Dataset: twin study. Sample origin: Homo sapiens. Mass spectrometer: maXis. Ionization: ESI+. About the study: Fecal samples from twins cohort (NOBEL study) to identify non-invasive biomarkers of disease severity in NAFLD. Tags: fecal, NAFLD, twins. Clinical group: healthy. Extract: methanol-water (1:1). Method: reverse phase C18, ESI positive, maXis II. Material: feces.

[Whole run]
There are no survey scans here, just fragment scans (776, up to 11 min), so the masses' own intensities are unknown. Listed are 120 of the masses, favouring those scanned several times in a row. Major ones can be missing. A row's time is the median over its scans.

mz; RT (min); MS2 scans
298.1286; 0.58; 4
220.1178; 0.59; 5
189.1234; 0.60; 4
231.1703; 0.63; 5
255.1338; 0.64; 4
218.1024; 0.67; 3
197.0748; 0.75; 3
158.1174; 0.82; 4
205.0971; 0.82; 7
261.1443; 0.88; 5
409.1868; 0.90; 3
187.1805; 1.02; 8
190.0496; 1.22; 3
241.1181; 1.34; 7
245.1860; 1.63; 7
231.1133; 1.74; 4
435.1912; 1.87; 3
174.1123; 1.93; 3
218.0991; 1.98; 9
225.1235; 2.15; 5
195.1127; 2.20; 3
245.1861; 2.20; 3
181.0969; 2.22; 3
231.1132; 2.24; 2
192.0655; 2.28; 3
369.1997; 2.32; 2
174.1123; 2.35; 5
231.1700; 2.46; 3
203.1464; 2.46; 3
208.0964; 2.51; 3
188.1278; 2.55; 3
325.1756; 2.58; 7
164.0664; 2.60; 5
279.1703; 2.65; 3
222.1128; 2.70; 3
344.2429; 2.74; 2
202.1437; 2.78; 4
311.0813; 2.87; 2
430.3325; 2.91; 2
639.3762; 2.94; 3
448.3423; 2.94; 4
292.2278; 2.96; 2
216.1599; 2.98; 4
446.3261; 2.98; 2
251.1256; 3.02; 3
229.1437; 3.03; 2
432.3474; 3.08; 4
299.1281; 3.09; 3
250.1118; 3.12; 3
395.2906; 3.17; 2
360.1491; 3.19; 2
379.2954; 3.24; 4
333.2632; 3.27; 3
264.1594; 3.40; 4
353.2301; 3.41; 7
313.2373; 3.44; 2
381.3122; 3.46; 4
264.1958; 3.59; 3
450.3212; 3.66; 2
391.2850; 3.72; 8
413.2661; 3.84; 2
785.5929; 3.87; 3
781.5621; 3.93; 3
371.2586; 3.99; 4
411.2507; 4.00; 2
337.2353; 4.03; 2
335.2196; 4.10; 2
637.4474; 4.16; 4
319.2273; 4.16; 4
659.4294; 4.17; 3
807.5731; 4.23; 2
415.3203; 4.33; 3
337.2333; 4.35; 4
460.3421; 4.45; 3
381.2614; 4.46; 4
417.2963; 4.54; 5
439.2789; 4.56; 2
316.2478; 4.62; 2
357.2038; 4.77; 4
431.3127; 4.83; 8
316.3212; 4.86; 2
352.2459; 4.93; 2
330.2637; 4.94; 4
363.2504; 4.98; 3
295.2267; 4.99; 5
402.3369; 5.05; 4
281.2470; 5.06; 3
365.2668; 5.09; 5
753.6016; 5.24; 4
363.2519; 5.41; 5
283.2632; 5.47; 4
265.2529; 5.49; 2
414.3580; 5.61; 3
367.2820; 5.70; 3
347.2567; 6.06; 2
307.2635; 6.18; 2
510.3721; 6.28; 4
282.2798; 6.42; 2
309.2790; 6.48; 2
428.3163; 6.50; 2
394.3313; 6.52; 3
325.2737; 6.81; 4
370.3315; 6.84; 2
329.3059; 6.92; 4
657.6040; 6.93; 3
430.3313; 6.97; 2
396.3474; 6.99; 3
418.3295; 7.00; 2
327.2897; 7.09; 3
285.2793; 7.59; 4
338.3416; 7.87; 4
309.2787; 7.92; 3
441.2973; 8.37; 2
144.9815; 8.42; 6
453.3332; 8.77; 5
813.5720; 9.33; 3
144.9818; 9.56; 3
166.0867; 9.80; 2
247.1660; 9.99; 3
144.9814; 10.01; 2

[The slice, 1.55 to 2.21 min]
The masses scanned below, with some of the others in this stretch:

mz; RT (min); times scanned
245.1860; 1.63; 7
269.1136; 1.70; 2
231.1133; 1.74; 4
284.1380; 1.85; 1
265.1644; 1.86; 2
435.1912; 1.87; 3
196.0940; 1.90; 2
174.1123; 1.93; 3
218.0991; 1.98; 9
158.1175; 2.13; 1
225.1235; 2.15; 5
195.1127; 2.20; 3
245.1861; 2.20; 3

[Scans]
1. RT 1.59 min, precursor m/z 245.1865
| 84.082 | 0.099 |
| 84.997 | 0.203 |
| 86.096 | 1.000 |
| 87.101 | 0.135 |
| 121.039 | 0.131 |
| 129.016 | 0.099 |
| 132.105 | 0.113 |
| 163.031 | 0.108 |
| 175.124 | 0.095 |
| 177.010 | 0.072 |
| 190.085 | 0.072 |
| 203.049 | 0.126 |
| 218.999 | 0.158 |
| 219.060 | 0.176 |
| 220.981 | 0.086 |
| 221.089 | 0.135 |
Tentatively Leucylleucine, CC(C)CC(N)C(=O)NC(CC(C)C)C(=O)O or a related isomer (C12H24N2O3, [M+H]+).

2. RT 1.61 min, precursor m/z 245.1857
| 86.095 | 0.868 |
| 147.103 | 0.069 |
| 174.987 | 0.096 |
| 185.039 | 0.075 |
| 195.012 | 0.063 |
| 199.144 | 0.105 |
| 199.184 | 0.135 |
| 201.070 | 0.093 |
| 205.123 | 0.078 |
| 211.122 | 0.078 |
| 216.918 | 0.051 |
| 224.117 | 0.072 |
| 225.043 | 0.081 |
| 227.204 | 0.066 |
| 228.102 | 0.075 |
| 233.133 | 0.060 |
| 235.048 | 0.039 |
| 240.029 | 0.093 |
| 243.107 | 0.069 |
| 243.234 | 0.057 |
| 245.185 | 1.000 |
C12H25N2O3+; most likely C12H24N2O3 as [M+H]+. No structure assigned. Class: Carboxylic acids and derivatives.
Peak assignments: 86.095 C5H12N+; 199.144 C10H19N2O2+; 245.185 C12H25N2O3+ precursor
Chance of each structure for C12H24N2O3 [M+H]+: 0.14 Leucylleucine, CC(C)CC(N)C(=O)NC(CC(C)C)C(=O)O; 0.10 H-Leu-Ile-OH, CCC(C)C(NC(=O)C(N)CC(C)C)C(=O)O; 0.05 H-Ile-Leu-OH, CCC(C)C(N)C(=O)NC(CC(C)C)C(=O)O; 0.04 Isoleucylisoleucine, CCC(C)C(N)C(=O)NC(C(=O)O)C(C)CC; 0.03 2-[[(2S,3S)-2-amino-3-methylpentanoyl]amino]hexanoic acid, CCCCC(NC(=O)C(N)C(C)CC)C(=O)O; 0.64 none of these

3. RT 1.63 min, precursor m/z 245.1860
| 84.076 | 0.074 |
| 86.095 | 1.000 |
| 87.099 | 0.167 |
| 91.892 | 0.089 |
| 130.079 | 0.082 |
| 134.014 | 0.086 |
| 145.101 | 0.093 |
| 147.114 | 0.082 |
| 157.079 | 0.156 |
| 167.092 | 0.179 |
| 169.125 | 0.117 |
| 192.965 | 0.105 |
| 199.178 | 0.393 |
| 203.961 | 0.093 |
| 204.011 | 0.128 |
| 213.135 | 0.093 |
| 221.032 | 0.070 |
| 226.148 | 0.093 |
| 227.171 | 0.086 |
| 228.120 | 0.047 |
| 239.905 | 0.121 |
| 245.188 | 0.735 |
Small ions: 86.095 C5H12N+. Possible markers: 86.095 (leucine or isoleucine immonium). No confident formula. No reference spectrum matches.

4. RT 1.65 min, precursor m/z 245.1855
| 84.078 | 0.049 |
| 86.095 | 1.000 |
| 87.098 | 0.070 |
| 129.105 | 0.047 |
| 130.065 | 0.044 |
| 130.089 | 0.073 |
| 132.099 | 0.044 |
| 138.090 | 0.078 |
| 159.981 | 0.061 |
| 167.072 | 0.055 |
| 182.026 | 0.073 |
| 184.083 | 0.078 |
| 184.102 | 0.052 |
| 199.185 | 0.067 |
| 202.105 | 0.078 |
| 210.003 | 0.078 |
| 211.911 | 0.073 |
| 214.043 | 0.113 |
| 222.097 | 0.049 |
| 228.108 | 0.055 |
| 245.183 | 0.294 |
Tentatively Leucylleucine, CC(C)CC(N)C(=O)NC(CC(C)C)C(=O)O or a related isomer (C12H24N2O3, [M+H]+). Class: Carboxylic acids and derivatives.
Peak assignments: 86.095 C5H12N+; 130.065 C9H8N+; 245.183 C12H25N2O3+ precursor
Chance of each structure for C12H24N2O3 [M+H]+: 0.21 Leucylleucine, CC(C)CC(N)C(=O)NC(CC(C)C)C(=O)O; 0.12 H-Leu-Ile-OH, CCC(C)C(NC(=O)C(N)CC(C)C)C(=O)O; 0.07 H-Ile-Leu-OH, CCC(C)C(N)C(=O)NC(CC(C)C)C(=O)O; 0.05 2-(2-aminohexanoylamino)-4-methylpentanoic acid, CCCCC(N)C(=O)NC(CC(C)C)C(=O)O; 0.55 none of these

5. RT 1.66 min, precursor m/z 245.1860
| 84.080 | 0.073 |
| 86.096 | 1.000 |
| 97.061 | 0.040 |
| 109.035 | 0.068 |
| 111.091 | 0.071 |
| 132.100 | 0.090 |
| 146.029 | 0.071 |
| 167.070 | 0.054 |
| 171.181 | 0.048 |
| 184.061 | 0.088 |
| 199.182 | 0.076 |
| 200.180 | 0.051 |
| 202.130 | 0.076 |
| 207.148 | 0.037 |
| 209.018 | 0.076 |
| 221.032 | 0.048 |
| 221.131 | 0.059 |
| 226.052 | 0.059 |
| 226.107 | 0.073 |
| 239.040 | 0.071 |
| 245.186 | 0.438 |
Tentatively Leucylleucine, CC(C)CC(N)C(=O)NC(CC(C)C)C(=O)O or a related isomer (C12H24N2O3, [M+H]+). Class: Carboxylic acids and derivatives.
Peak assignments: 84.080 C5H10N+; 86.096 C5H12N+; 111.091 C6H11N2+; 245.186 C12H25N2O3+ precursor
Chance of each structure for C12H24N2O3 [M+H]+: 0.23 Leucylleucine, CC(C)CC(N)C(=O)NC(CC(C)C)C(=O)O; 0.13 H-Leu-Ile-OH, CCC(C)C(NC(=O)C(N)CC(C)C)C(=O)O; 0.08 2-(2-aminohexanoylamino)-4-methylpentanoic acid, CCCCC(N)C(=O)NC(CC(C)C)C(=O)O; 0.06 H-Ile-Leu-OH, CCC(C)C(N)C(=O)NC(CC(C)C)C(=O)O; 0.50 none of these

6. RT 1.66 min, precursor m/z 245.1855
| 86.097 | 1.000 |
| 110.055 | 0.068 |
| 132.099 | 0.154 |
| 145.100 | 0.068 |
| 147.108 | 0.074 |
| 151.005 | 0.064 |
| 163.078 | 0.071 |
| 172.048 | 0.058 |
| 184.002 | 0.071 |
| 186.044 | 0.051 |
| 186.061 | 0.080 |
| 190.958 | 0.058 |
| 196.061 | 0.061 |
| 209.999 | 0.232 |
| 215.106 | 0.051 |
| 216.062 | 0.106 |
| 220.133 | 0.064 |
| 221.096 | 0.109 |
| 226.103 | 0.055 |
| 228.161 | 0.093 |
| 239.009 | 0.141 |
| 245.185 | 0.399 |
C12H25N2O3+; most likely C12H24N2O3 as [M+H]+. No structure assigned. Class: Carboxylic acids and derivatives.
Peak assignments: 86.097 C5H12N+; 145.100 C11H13+; 245.185 C12H25N2O3+ precursor
Chance of each structure for C12H24N2O3 [M+H]+: 0.09 Leucylleucine, CC(C)CC(N)C(=O)NC(CC(C)C)C(=O)O; 0.06 H-Leu-Ile-OH, CCC(C)C(NC(=O)C(N)CC(C)C)C(=O)O; 0.85 none of these

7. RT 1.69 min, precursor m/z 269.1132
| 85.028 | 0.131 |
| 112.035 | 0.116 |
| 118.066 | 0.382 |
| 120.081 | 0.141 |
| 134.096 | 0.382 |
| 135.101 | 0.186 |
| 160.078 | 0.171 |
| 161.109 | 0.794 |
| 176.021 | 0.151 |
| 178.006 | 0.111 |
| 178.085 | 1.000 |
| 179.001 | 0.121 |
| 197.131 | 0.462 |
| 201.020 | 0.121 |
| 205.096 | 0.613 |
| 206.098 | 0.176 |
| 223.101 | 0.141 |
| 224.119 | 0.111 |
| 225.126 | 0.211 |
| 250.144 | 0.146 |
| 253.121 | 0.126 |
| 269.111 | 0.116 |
C12H17N2O5+; most likely C12H16N2O5 as [M+H]+. No structure assigned.

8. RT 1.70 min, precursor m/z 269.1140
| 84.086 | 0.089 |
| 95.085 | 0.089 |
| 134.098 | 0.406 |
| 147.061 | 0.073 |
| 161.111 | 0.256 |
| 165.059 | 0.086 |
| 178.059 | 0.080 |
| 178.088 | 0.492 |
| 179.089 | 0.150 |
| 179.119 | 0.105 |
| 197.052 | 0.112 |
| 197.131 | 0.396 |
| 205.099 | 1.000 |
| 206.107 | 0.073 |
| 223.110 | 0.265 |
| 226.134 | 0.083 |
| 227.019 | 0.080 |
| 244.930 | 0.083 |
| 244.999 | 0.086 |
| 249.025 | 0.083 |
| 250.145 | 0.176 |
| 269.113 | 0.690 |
Ion formula probably C12H17N2O5+. A better scan would help confirm this.

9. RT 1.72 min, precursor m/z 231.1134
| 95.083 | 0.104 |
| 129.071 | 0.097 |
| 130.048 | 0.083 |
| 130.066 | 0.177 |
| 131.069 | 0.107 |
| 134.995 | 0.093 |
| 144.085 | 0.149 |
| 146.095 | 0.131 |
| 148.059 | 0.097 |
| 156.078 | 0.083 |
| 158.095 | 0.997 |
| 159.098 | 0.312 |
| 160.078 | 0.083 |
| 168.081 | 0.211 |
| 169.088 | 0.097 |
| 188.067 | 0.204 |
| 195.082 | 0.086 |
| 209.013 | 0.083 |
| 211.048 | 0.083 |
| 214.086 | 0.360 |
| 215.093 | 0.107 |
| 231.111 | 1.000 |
Tentatively Tetrahydroharman-3-carboxylic acid, CC1NC(C(=O)O)Cc2c1[nH]c1ccccc21 or a related isomer (C13H14N2O2, [M+H]+).
Peak assignments: 130.066 C9H8N+; 146.095 C10H12N+; 158.095 C11H12N+; 168.081 C12H10N+; 214.086 C13H12NO2+; 215.093 C13H13NO2+•; 231.111 C13H15N2O2+ precursor
Chance of each structure for C13H14N2O2 [M+H]+: 0.24 Tetrahydroharman-3-carboxylic acid, CC1NC(C(=O)O)Cc2c1[nH]c1ccccc21; 0.76 none of these

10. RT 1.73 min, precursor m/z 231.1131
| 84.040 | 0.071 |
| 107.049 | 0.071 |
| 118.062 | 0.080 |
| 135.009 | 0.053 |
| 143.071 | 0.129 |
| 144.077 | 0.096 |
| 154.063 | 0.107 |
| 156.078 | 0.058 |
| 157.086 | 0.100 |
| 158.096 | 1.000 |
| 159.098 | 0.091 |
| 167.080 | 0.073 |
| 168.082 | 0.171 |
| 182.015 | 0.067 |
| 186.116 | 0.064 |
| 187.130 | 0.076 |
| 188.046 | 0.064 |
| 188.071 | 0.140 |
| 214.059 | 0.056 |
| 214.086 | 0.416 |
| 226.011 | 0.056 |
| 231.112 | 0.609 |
Likely Tetrahydroharman-3-carboxylic acid, CC1NC(C(=O)O)Cc2c1[nH]c1ccccc21 (C13H14N2O2, [M+H]+). Class: Harmala alkaloids. A better scan would help confirm this.
Peak assignments: 107.049 C7H7O+; 154.063 C11H8N+; 158.096 C11H12N+; 167.080 C8H11N2O2+; 188.071 C11H10NO2+; 214.086 C13H12NO2+; 231.112 C13H15N2O2+ precursor
Chance of each structure for C13H14N2O2 [M+H]+: 0.77 Tetrahydroharman-3-carboxylic acid, CC1NC(C(=O)O)Cc2c1[nH]c1ccccc21; 0.23 none of these

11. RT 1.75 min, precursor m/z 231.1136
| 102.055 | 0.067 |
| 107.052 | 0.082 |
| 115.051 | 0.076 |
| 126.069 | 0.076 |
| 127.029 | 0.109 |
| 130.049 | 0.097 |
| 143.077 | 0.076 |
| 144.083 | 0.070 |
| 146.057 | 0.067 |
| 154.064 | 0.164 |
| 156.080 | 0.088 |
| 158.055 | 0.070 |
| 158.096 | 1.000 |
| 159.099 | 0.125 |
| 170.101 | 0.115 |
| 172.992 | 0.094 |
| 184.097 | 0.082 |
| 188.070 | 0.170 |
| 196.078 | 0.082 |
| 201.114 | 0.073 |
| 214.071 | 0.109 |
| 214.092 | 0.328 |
C13H15N2O2+; most likely C13H14N2O2 as [M+H]+. No structure assigned.
Peak assignments: 102.055 C4H8NO2+; 115.051 C4H7N2O2+; 154.064 C11H8N+; 156.080 C11H10N+; 158.096 C11H12N+; 188.070 C11H10NO2+

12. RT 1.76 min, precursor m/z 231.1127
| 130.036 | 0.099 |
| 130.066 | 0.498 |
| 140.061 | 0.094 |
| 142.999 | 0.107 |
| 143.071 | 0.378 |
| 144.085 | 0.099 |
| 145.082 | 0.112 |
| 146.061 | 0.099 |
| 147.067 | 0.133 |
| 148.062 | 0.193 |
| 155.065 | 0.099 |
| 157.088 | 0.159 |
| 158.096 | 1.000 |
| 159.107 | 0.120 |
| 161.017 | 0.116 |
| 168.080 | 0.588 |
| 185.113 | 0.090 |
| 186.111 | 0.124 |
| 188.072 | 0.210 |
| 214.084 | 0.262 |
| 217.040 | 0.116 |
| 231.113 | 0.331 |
C13H15N2O2+; most likely C13H14N2O2 as [M+H]+. No structure assigned.
Peak assignments: 130.066 C9H8N+; 143.071 C10H9N+•; 147.067 C9H9NO+•; 148.062 C8H8N2O+•; 157.088 C11H11N+•; 158.096 C11H12N+; 168.080 C12H10N+; 231.113 C13H15N2O2+ precursor
Chance of each structure for C13H14N2O2 [M+H]+: 0.37 Tetrahydroharman-3-carboxylic acid, CC1NC(C(=O)O)Cc2c1[nH]c1ccccc21; 0.03 CC1Cc2c([nH]c3ccccc23)C(C(=O)O)N1; 0.03 CC1NCC(C(=O)O)c2c1[nH]c1ccccc21; 0.57 none of these

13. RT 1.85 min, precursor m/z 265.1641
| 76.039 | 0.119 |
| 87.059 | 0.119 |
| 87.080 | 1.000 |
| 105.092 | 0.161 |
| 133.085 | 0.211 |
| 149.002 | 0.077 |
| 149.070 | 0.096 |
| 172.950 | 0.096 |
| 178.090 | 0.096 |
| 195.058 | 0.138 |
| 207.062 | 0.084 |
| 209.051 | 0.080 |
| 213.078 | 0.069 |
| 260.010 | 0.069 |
C12H25O6+; most likely C12H24O6 as [M+H]+. No structure assigned.
Peak assignments: 87.080 C5H11O+; 133.085 C6H13O3+
Chance of each structure for C12H24O6 [M+H]+: 0.14 18-Crown-6, C1COCCOCCOCCOCCOCCO1; 0.86 none of these

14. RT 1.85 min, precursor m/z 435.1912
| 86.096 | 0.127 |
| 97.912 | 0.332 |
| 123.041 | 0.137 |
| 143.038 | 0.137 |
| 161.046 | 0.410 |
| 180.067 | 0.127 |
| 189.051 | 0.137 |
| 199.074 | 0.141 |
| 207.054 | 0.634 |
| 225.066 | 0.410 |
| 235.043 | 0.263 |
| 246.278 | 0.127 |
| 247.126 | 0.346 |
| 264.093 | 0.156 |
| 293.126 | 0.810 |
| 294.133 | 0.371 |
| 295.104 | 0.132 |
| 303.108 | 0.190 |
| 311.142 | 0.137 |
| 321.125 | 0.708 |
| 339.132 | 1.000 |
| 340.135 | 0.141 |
Small ions: 86.096 C5H12N+. No confident formula. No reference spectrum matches.

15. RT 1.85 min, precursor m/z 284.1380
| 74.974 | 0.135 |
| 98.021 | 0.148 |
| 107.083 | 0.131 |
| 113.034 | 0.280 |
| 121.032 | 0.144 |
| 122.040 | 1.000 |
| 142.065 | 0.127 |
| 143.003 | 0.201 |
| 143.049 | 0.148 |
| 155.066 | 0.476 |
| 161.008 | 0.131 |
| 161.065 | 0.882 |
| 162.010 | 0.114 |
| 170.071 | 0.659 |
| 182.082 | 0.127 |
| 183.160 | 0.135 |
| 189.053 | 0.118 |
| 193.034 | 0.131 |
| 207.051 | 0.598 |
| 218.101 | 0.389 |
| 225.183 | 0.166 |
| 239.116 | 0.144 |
Losses from the precursor: CH3NO to 239.116. Small ions: 142.065 C10H8N+. No confident formula. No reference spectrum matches.

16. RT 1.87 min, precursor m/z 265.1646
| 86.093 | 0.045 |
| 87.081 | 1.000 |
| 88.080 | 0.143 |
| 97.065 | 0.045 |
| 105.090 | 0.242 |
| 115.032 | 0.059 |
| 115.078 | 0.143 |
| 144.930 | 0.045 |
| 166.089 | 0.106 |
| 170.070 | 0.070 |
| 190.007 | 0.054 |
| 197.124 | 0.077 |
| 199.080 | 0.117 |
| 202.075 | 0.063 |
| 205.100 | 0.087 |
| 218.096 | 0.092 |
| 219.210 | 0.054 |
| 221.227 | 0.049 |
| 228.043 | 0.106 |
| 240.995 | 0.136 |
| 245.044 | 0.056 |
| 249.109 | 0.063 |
Ion formula probably C12H25O6+. A better scan would help confirm this.
Peak assignments: 87.081 C5H11O+; 97.065 C6H9O+; 105.090 C5H13O2+

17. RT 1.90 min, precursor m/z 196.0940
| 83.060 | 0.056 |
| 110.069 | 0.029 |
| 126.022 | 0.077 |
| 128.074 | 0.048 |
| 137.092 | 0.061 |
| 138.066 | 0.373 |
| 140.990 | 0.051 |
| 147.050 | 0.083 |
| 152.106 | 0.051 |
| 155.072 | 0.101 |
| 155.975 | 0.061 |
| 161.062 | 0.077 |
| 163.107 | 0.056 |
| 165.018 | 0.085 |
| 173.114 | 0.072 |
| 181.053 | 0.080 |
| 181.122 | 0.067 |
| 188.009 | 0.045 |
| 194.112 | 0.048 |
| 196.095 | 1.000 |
No confident formula. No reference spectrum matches.

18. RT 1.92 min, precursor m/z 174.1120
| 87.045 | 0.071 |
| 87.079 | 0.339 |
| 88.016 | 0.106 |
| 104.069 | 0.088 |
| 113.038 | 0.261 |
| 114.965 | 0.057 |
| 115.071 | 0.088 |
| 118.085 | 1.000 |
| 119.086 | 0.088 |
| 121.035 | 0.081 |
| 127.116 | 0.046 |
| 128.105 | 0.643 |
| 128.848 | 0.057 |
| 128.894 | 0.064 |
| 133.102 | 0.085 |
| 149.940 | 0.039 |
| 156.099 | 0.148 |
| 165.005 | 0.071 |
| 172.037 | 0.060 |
C8H16NO3+; most likely C8H15NO3 as [M+H]+. No structure assigned. A better scan would help confirm this.
Peak assignments: 87.045 C4H7O2+; 87.079 C5H11O+; 118.085 C5H12NO2+; 128.105 C7H14NO+

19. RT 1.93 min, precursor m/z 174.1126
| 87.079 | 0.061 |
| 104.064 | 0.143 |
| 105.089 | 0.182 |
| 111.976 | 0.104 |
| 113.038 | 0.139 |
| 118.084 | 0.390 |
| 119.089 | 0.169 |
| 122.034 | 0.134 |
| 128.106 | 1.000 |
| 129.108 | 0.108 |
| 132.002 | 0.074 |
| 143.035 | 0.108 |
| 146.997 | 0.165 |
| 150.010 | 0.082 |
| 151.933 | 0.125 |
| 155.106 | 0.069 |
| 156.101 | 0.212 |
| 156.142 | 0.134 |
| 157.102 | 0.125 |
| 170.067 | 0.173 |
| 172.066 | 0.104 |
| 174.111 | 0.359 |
C8H16NO3+; most likely C8H15NO3 as [M+H]+. No structure assigned. Much of the strong signal is not assigned to this ion.

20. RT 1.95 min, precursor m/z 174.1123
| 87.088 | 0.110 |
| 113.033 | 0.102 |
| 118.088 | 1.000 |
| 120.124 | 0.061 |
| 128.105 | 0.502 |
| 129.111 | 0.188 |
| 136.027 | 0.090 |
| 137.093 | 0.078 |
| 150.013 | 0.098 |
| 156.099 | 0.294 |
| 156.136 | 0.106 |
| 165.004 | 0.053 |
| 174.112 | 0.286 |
The ion is C8H16NO3+. A better scan would help confirm this. Much of the strong signal is not assigned to this ion.

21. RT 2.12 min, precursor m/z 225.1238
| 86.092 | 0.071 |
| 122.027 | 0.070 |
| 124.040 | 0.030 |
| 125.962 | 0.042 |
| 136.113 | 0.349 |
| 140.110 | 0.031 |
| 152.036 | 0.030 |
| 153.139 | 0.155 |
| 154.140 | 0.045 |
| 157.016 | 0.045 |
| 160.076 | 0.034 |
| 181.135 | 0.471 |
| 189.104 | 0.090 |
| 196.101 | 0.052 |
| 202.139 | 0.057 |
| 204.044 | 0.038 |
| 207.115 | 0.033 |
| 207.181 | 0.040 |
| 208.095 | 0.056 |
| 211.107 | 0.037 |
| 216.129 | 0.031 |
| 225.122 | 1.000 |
C11H17N2O3+; most likely C11H16N2O3 as [M+H]+. No structure assigned.

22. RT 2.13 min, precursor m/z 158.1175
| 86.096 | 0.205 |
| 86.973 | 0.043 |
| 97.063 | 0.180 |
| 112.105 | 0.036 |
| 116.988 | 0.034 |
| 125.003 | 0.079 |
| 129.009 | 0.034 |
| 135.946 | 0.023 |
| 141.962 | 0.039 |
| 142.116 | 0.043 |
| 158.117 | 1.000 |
C8H16NO2+; most likely C8H15NO2 as [M+H]+. No structure assigned.

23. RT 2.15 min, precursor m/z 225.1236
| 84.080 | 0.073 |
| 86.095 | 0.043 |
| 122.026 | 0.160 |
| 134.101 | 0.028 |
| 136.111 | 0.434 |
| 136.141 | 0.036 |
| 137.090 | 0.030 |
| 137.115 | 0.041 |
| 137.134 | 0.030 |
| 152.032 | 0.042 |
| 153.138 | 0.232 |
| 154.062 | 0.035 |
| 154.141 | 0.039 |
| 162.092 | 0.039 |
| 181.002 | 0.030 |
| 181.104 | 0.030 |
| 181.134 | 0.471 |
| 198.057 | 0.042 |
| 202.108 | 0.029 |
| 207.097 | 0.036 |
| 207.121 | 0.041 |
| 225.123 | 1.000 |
C11H17N2O3+; most likely C11H16N2O3 as [M+H]+. No structure assigned.
Peak assignments: 84.080 C5H10N+; 86.095 C5H12N+; 136.111 C9H14N+; 153.138 C9H17N2+; 162.092 C10H12NO+; 181.134 C10H17N2O+; 225.123 C11H17N2O3+ precursor
Chance of each structure for C11H16N2O3 [M+H]+: 0.12 NCCCCCn1c(C=O)ccc1C(=O)O (in silico); 0.88 none of these

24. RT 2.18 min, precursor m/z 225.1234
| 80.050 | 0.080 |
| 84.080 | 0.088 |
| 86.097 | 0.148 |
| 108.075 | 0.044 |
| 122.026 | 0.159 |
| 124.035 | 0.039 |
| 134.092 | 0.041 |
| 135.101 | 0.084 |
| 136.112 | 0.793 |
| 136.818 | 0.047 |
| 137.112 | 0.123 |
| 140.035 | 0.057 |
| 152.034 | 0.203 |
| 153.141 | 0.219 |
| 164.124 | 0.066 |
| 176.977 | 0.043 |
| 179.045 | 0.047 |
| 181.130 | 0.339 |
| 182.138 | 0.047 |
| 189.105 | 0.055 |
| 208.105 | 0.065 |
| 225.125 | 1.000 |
Small ions: 136.112 C9H14N+, 135.101 C6H15O3+, 86.097 C5H12N+, 84.080 C5H10N+, 80.050 C5H6N+. Possible markers: 86.097 (leucine or isoleucine immonium). No confident formula. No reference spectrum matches.

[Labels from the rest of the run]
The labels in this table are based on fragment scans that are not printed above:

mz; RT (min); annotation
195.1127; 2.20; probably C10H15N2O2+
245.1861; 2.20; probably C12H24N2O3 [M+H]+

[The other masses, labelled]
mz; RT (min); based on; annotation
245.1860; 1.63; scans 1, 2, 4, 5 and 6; tentatively Leucylleucine or an isomer, C12H24N2O3 [M+H]+
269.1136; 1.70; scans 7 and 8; probably C12H16N2O5 [M+H]+
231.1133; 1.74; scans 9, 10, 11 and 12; likely Tetrahydroharman-3-carboxylic acid, C13H14N2O2 [M+H]+
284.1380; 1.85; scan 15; unassigned
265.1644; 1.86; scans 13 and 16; probably C12H24O6 [M+H]+
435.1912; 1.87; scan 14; unassigned
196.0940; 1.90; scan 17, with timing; probably [M+Na]+ of the molecule that gives 174.1123 (C8H15NO3)
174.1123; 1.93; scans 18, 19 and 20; probably C8H15NO3 [M+H]+
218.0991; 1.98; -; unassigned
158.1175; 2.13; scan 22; probably C8H15NO2 [M+H]+
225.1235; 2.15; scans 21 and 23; probably C11H16N2O3 [M+H]+

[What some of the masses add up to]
- At 1.93 min, 2 masses probably come from one molecule, C8H15NO3: 174.1123 [M+H]+ and 196.0940 [M+Na]+.